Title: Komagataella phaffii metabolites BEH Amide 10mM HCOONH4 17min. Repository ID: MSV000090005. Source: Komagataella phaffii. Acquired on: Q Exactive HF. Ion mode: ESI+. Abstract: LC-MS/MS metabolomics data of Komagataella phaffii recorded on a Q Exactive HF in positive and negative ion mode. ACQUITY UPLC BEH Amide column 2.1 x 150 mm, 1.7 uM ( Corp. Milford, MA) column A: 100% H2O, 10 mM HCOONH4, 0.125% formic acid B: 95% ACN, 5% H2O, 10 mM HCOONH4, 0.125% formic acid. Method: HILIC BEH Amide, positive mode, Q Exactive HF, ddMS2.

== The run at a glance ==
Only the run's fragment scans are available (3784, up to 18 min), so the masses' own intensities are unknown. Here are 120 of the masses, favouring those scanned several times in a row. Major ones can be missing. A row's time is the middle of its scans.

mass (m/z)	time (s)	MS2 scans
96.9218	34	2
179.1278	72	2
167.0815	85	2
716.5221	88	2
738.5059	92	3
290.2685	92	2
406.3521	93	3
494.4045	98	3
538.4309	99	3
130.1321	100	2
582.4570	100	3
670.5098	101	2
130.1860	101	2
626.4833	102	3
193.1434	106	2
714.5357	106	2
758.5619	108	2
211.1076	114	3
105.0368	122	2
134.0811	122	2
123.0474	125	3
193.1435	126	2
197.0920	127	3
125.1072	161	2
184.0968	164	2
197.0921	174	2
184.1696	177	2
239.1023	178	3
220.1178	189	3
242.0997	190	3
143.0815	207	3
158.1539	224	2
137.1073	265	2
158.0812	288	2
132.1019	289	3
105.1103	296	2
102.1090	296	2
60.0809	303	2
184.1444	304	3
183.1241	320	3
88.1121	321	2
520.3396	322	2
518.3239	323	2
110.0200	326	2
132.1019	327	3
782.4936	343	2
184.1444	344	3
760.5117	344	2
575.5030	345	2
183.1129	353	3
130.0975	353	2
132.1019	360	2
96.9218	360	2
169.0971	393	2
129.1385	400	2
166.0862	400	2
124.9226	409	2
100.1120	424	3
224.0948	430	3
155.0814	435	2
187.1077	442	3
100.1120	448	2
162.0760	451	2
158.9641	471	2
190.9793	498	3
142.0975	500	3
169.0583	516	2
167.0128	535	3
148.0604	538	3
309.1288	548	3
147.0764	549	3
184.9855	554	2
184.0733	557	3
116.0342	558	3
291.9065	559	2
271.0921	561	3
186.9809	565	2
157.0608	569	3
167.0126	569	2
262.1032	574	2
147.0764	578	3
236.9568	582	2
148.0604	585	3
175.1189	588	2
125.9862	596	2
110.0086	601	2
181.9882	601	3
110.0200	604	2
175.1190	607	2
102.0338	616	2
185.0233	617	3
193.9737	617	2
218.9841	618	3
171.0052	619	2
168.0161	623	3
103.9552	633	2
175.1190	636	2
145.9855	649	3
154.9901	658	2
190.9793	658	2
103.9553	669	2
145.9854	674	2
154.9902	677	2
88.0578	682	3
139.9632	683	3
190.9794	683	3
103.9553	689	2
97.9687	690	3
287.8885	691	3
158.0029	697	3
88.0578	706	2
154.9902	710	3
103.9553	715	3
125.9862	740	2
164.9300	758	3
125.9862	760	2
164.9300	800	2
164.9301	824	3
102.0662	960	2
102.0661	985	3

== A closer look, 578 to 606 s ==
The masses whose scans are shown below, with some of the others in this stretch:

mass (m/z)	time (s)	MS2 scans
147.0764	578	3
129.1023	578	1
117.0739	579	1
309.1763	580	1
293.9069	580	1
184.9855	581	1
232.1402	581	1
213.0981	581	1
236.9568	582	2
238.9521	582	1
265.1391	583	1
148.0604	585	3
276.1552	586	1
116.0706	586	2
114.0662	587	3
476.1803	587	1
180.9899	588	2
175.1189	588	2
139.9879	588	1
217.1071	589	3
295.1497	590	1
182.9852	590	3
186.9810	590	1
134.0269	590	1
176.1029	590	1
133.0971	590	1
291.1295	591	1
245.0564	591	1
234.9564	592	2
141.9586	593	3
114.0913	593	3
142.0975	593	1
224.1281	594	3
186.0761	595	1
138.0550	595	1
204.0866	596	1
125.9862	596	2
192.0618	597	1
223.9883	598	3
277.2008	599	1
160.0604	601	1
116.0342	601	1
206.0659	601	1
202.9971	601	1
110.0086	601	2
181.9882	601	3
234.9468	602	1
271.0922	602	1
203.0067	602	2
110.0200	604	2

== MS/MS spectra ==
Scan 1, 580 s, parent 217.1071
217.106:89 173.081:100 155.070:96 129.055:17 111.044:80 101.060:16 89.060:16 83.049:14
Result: Assigned ions: 173.081 C8H13O4+, 155.070 C8H11O3+, 129.055 C6H9O3+, 111.044 C6H7O2+. [M+H]+ of C10H16O5; a weak lead is Lactone G (AA-DEG), O=C1CCCCC(=O)OCCOCCO1 or something close to it. Confidence 0.62.
Candidates for C10H16O5 [M+H]+, with the chance of each:
Lactone G (AA-DEG), O=C1CCCCC(=O)OCCOCCO1 34%
something else 66%

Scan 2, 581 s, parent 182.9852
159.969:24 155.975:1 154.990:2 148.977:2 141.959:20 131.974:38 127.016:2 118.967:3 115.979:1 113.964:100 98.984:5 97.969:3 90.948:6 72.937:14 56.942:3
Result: Likely inorganic or metal-containing ion. Confidence 0.80.

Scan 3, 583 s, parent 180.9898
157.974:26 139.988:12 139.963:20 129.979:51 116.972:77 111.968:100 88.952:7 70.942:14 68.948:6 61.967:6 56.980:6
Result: Likely inorganic or metal-containing ion. Confidence 0.80.

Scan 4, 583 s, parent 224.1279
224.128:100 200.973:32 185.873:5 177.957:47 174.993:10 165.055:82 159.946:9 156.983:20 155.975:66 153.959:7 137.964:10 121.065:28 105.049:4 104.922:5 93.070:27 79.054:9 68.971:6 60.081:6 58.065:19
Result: Assigned product ions: 165.055 C9H9O3+, 121.065 C8H9O+. Tentative composition C12H18NO3+.

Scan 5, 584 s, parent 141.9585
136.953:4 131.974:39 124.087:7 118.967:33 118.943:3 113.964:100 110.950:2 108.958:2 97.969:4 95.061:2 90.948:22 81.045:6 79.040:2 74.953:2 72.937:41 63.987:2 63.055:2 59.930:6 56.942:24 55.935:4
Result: Likely inorganic or metal-containing ion. Confidence 0.80.

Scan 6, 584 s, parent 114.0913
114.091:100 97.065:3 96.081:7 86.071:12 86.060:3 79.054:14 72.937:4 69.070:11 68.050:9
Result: Assigned product ions: 97.065 C6H9O+, 96.081 C6H10N+, 86.060 C4H8NO+, 79.054 C6H7+, 69.070 C5H9+, 68.050 C4H6N+. Ion C6H12NO+, likely [M+H]+ of C6H11NO; structure open. Confidence 0.75.
Candidates, with the chance of each:
Caprolactam, OC1=NCCCCC1 as [M+H]+ 33%
Aminocaproic acid, NCCCCCC(=O)O as [M+H-H2O]+ 4%
something else 63%

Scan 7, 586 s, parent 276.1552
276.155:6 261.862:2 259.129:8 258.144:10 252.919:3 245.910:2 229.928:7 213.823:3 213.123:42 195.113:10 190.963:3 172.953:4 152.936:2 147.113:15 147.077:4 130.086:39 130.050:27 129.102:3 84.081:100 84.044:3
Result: Peaks explained: 213.123 C10H17N2O3+, 130.086 C6H12NO2+, 130.050 C5H8NO3+, 84.081 C5H10N+. Level 3: C11H21N3O5 | [M+H]+ | NC(CCCCNC(=O)CCC(N)C(=O)O)C(=O)O or isomer. Class: Carboxylic acids and derivatives.

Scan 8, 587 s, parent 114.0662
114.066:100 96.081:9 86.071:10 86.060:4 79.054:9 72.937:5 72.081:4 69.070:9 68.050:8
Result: Ion C4H8N3O+, likely [M+H]+ of C4H7N3O; structure open.

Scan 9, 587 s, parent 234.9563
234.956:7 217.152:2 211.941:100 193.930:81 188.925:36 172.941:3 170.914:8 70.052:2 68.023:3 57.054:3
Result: Likely inorganic or metal-containing ion. Confidence 0.80.

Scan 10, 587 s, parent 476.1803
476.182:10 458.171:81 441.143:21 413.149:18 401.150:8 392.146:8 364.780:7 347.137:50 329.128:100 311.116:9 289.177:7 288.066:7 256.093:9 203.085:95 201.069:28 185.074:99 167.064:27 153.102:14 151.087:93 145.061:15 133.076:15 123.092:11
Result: Formula candidates: C18H30N5O8S+ 0.31. Precursor loses H2O to 458.171, H2O + NH3 to 441.143, C5H7NO3 to 347.137. Fragments with one fitting formula: 153.102 C8H13N2O+, 151.087 C8H11N2O+, 145.061 C5H9N2O3+, 133.076 C8H9N2+, 123.092 C7H11N2+.

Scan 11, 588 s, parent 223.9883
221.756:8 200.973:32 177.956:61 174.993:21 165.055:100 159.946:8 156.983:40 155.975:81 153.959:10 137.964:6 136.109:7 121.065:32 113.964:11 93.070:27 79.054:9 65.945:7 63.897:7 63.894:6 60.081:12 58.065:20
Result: No confident match or formula.

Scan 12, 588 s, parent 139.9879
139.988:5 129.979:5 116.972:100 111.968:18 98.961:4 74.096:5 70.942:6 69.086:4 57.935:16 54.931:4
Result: Likely inorganic or metal-containing ion. Confidence 0.80.

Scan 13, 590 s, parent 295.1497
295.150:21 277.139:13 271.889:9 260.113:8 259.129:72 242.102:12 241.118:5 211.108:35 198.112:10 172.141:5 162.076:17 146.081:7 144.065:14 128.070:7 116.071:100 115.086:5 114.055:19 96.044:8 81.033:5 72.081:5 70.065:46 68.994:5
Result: Assigned ions: 259.129 C11H19N2O5+, 211.108 C10H15N2O3+, 116.071 C5H10NO2+, 70.065 C4H8N+. Ion C11H23N2O7+, likely [M+H]+ of C11H22N2O7; structure open. Confidence 0.99. Class: Carboxylic acids and derivatives.
Candidates for C11H22N2O7 [M+H]+, with the chance of each:
NCCCC(NCC(=O)C(O)C(O)C(O)CO)C(=O)O 15%
NC(CCCNCC(=O)C(O)C(O)C(O)CO)C(=O)O (in silico) 12%
NC(CCCNCC1(O)OCC(O)C(O)C1O)C(=O)O 4%
something else 69%

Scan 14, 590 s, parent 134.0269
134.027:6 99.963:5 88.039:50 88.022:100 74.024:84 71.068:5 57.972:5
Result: Fragments: 88.039 C3H6NO2+, 88.022 C3H6NS+, 74.024 C2H4NO2+. The ion is C4H8NO2S+. Confidence 1.00. Class: Carboxylic acids and derivatives.

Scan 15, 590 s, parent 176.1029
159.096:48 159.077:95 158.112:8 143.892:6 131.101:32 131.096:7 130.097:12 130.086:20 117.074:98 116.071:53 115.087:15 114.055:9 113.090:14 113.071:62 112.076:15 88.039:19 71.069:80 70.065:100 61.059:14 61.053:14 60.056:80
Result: Fragment formulas: 159.077 C6H11N2O3+, 116.071 C5H10NO2+, 115.087 C5H11N2O+, 113.071 C5H9N2O+, 88.039 C3H6NO2+, 70.065 C4H8N+. Ion C6H14N3O3+, likely [M+H]+ of C6H13N3O3; structure open. Confidence 0.96.
Candidates for C6H13N3O3 [M+H]+, with the chance of each:
Citrulline, NC(=O)NCCCC(N)C(=O)O 37%
5-Guanidino-2-hydroxypentanoic acid, N=C(N)NCCCC(O)C(=O)O 11%
something else 52%

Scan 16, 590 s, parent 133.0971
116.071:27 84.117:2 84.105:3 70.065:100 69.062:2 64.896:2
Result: Assigned ions: 116.071 C5H10NO2+, 70.065 C4H8N+. The ion is C5H13N2O2+. Confidence 1.00. Class: Carboxylic acids and derivatives.

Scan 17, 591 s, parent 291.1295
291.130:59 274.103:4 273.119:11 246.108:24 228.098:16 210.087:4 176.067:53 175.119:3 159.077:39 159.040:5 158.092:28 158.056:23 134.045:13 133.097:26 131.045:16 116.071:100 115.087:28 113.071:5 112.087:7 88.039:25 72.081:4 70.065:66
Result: Assigned product ions: 116.071 C5H10NO2+, 70.065 C4H8N+. C10H18N4O6, seen as [M+H]+. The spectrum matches Argininosuccinic acid, N=C(NCCCC(N)C(=O)O)NC(CC(=O)O)C(=O)O (MSI level 2). Compound class: Organic acids and derivatives > Carboxylic acids and derivatives.

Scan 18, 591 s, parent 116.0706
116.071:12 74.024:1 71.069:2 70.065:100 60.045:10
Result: Assigned product ions: 70.065 C4H8N+, 60.045 C2H6NO+. Ion C5H10NO2+, likely [M+H]+ of C5H9NO2; structure open. Confidence 0.94. Class: Carboxylic acids and derivatives.
Candidates for C5H9NO2 [M+H]+, with the chance of each:
Proline, O=C(O)C1CCCN1 18%
Allylglycine, C=CCC(N)C(=O)O 10%
3-amino-4,4-dimethyloxetan-2-one, CC1(C)OC(=O)C1N 4%
something else 68%

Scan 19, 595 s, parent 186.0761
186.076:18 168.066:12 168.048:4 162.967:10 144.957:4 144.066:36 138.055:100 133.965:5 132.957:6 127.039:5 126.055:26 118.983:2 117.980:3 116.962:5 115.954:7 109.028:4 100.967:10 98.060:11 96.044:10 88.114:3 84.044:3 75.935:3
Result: Fragment formulas: 144.066 C6H10NO3+, 138.055 C7H8NO2+, 126.055 C6H8NO2+. The ion is C8H12NO4+. Confidence 1.00. Class: Organooxygen compounds.

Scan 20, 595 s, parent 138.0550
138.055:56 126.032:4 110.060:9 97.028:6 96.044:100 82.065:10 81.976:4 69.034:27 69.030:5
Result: The ion is C7H8NO2+. Possibly formed in the source. Confidence 1.00.

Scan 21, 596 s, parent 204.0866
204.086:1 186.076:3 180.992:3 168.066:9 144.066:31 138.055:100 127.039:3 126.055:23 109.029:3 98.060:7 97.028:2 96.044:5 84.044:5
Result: Assigned product ions: 168.066 C8H10NO3+, 144.066 C6H10NO3+, 138.055 C7H8NO2+, 126.055 C6H8NO2+, 98.060 C5H8NO+, 84.044 C4H6NO+. The ion is C8H14NO5+. Confidence 1.00. Class: Organooxygen compounds.

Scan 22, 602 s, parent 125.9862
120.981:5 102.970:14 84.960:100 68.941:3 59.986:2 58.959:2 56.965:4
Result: Likely calcium adduct ion: CaC3H4NO2+. Confidence 0.65.

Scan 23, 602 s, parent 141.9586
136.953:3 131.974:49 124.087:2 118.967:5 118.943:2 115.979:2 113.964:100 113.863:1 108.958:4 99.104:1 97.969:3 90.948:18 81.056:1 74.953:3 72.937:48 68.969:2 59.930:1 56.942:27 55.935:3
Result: Likely inorganic or metal-containing ion. Confidence 0.80.

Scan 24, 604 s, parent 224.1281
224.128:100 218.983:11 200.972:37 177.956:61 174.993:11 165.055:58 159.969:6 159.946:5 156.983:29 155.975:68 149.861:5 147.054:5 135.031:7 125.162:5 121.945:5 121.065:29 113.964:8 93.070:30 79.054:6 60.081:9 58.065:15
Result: Fragments: 165.055 C9H9O3+, 121.065 C8H9O+, 93.070 C7H9+. Tentative composition C12H18NO3+.

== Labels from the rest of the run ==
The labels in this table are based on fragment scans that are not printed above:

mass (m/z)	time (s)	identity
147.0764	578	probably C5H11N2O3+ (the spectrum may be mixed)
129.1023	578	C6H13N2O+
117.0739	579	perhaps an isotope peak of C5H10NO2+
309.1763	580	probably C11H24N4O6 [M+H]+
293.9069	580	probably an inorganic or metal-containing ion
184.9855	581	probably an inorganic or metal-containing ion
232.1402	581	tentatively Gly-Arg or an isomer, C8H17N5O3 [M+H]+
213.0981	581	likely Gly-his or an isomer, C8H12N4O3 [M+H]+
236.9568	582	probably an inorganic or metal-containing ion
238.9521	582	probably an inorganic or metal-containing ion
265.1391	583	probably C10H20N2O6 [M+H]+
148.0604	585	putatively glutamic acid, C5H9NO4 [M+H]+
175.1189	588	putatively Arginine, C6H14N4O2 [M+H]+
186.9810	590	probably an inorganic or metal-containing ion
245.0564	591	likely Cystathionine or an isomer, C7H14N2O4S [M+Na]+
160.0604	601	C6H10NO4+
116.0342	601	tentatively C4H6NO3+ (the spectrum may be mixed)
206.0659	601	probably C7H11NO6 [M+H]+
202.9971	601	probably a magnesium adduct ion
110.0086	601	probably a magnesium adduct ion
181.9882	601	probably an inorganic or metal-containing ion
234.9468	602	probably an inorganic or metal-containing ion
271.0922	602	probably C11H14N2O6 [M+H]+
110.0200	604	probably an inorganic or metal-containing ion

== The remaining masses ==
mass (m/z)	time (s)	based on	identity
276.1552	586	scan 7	tentatively NC(CCCCNC(=O)CCC(N)C(=O)O)C(=O)O or an isomer, C11H21N3O5 [M+H]+
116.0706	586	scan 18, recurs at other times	probably C5H9NO2 [M+H]+ (perhaps background, or a peak's tail)
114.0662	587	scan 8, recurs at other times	probably C4H7N3O [M+H]+ (perhaps background, or a peak's tail)
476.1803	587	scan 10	unknown
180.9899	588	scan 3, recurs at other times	probably an inorganic or metal-containing ion (perhaps background, or a peak's tail)
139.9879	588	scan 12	probably an inorganic or metal-containing ion
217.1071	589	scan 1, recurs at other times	tentatively Lactone G (AA-DEG) or an isomer, C10H16O5 [M+H]+, usually a lab contaminant (perhaps background, or a peak's tail)
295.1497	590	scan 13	probably C11H22N2O7 [M+H]+
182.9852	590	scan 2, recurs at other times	probably an inorganic or metal-containing ion (perhaps background, or a peak's tail)
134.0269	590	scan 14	C4H8NO2S+
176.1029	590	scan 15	probably C6H13N3O3 [M+H]+
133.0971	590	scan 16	C5H13N2O2+
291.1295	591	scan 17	putatively Argininosuccinic acid, C10H18N4O6 [M+H]+
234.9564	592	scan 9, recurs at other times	probably an inorganic or metal-containing ion (perhaps background, or a peak's tail)
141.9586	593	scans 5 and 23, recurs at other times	probably an inorganic or metal-containing ion (perhaps background, or a peak's tail)
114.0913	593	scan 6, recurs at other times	probably C6H11NO [M+H]+ (perhaps background, or a peak's tail)
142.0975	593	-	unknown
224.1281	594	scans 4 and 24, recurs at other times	tentatively C12H18NO3+ (perhaps background, or a peak's tail)
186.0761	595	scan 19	C8H12NO4+
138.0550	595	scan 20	C7H8NO2+
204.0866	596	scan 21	C8H14NO5+
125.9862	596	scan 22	probably a calcium adduct ion
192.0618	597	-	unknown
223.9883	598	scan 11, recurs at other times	unknown (perhaps background, or a peak's tail)
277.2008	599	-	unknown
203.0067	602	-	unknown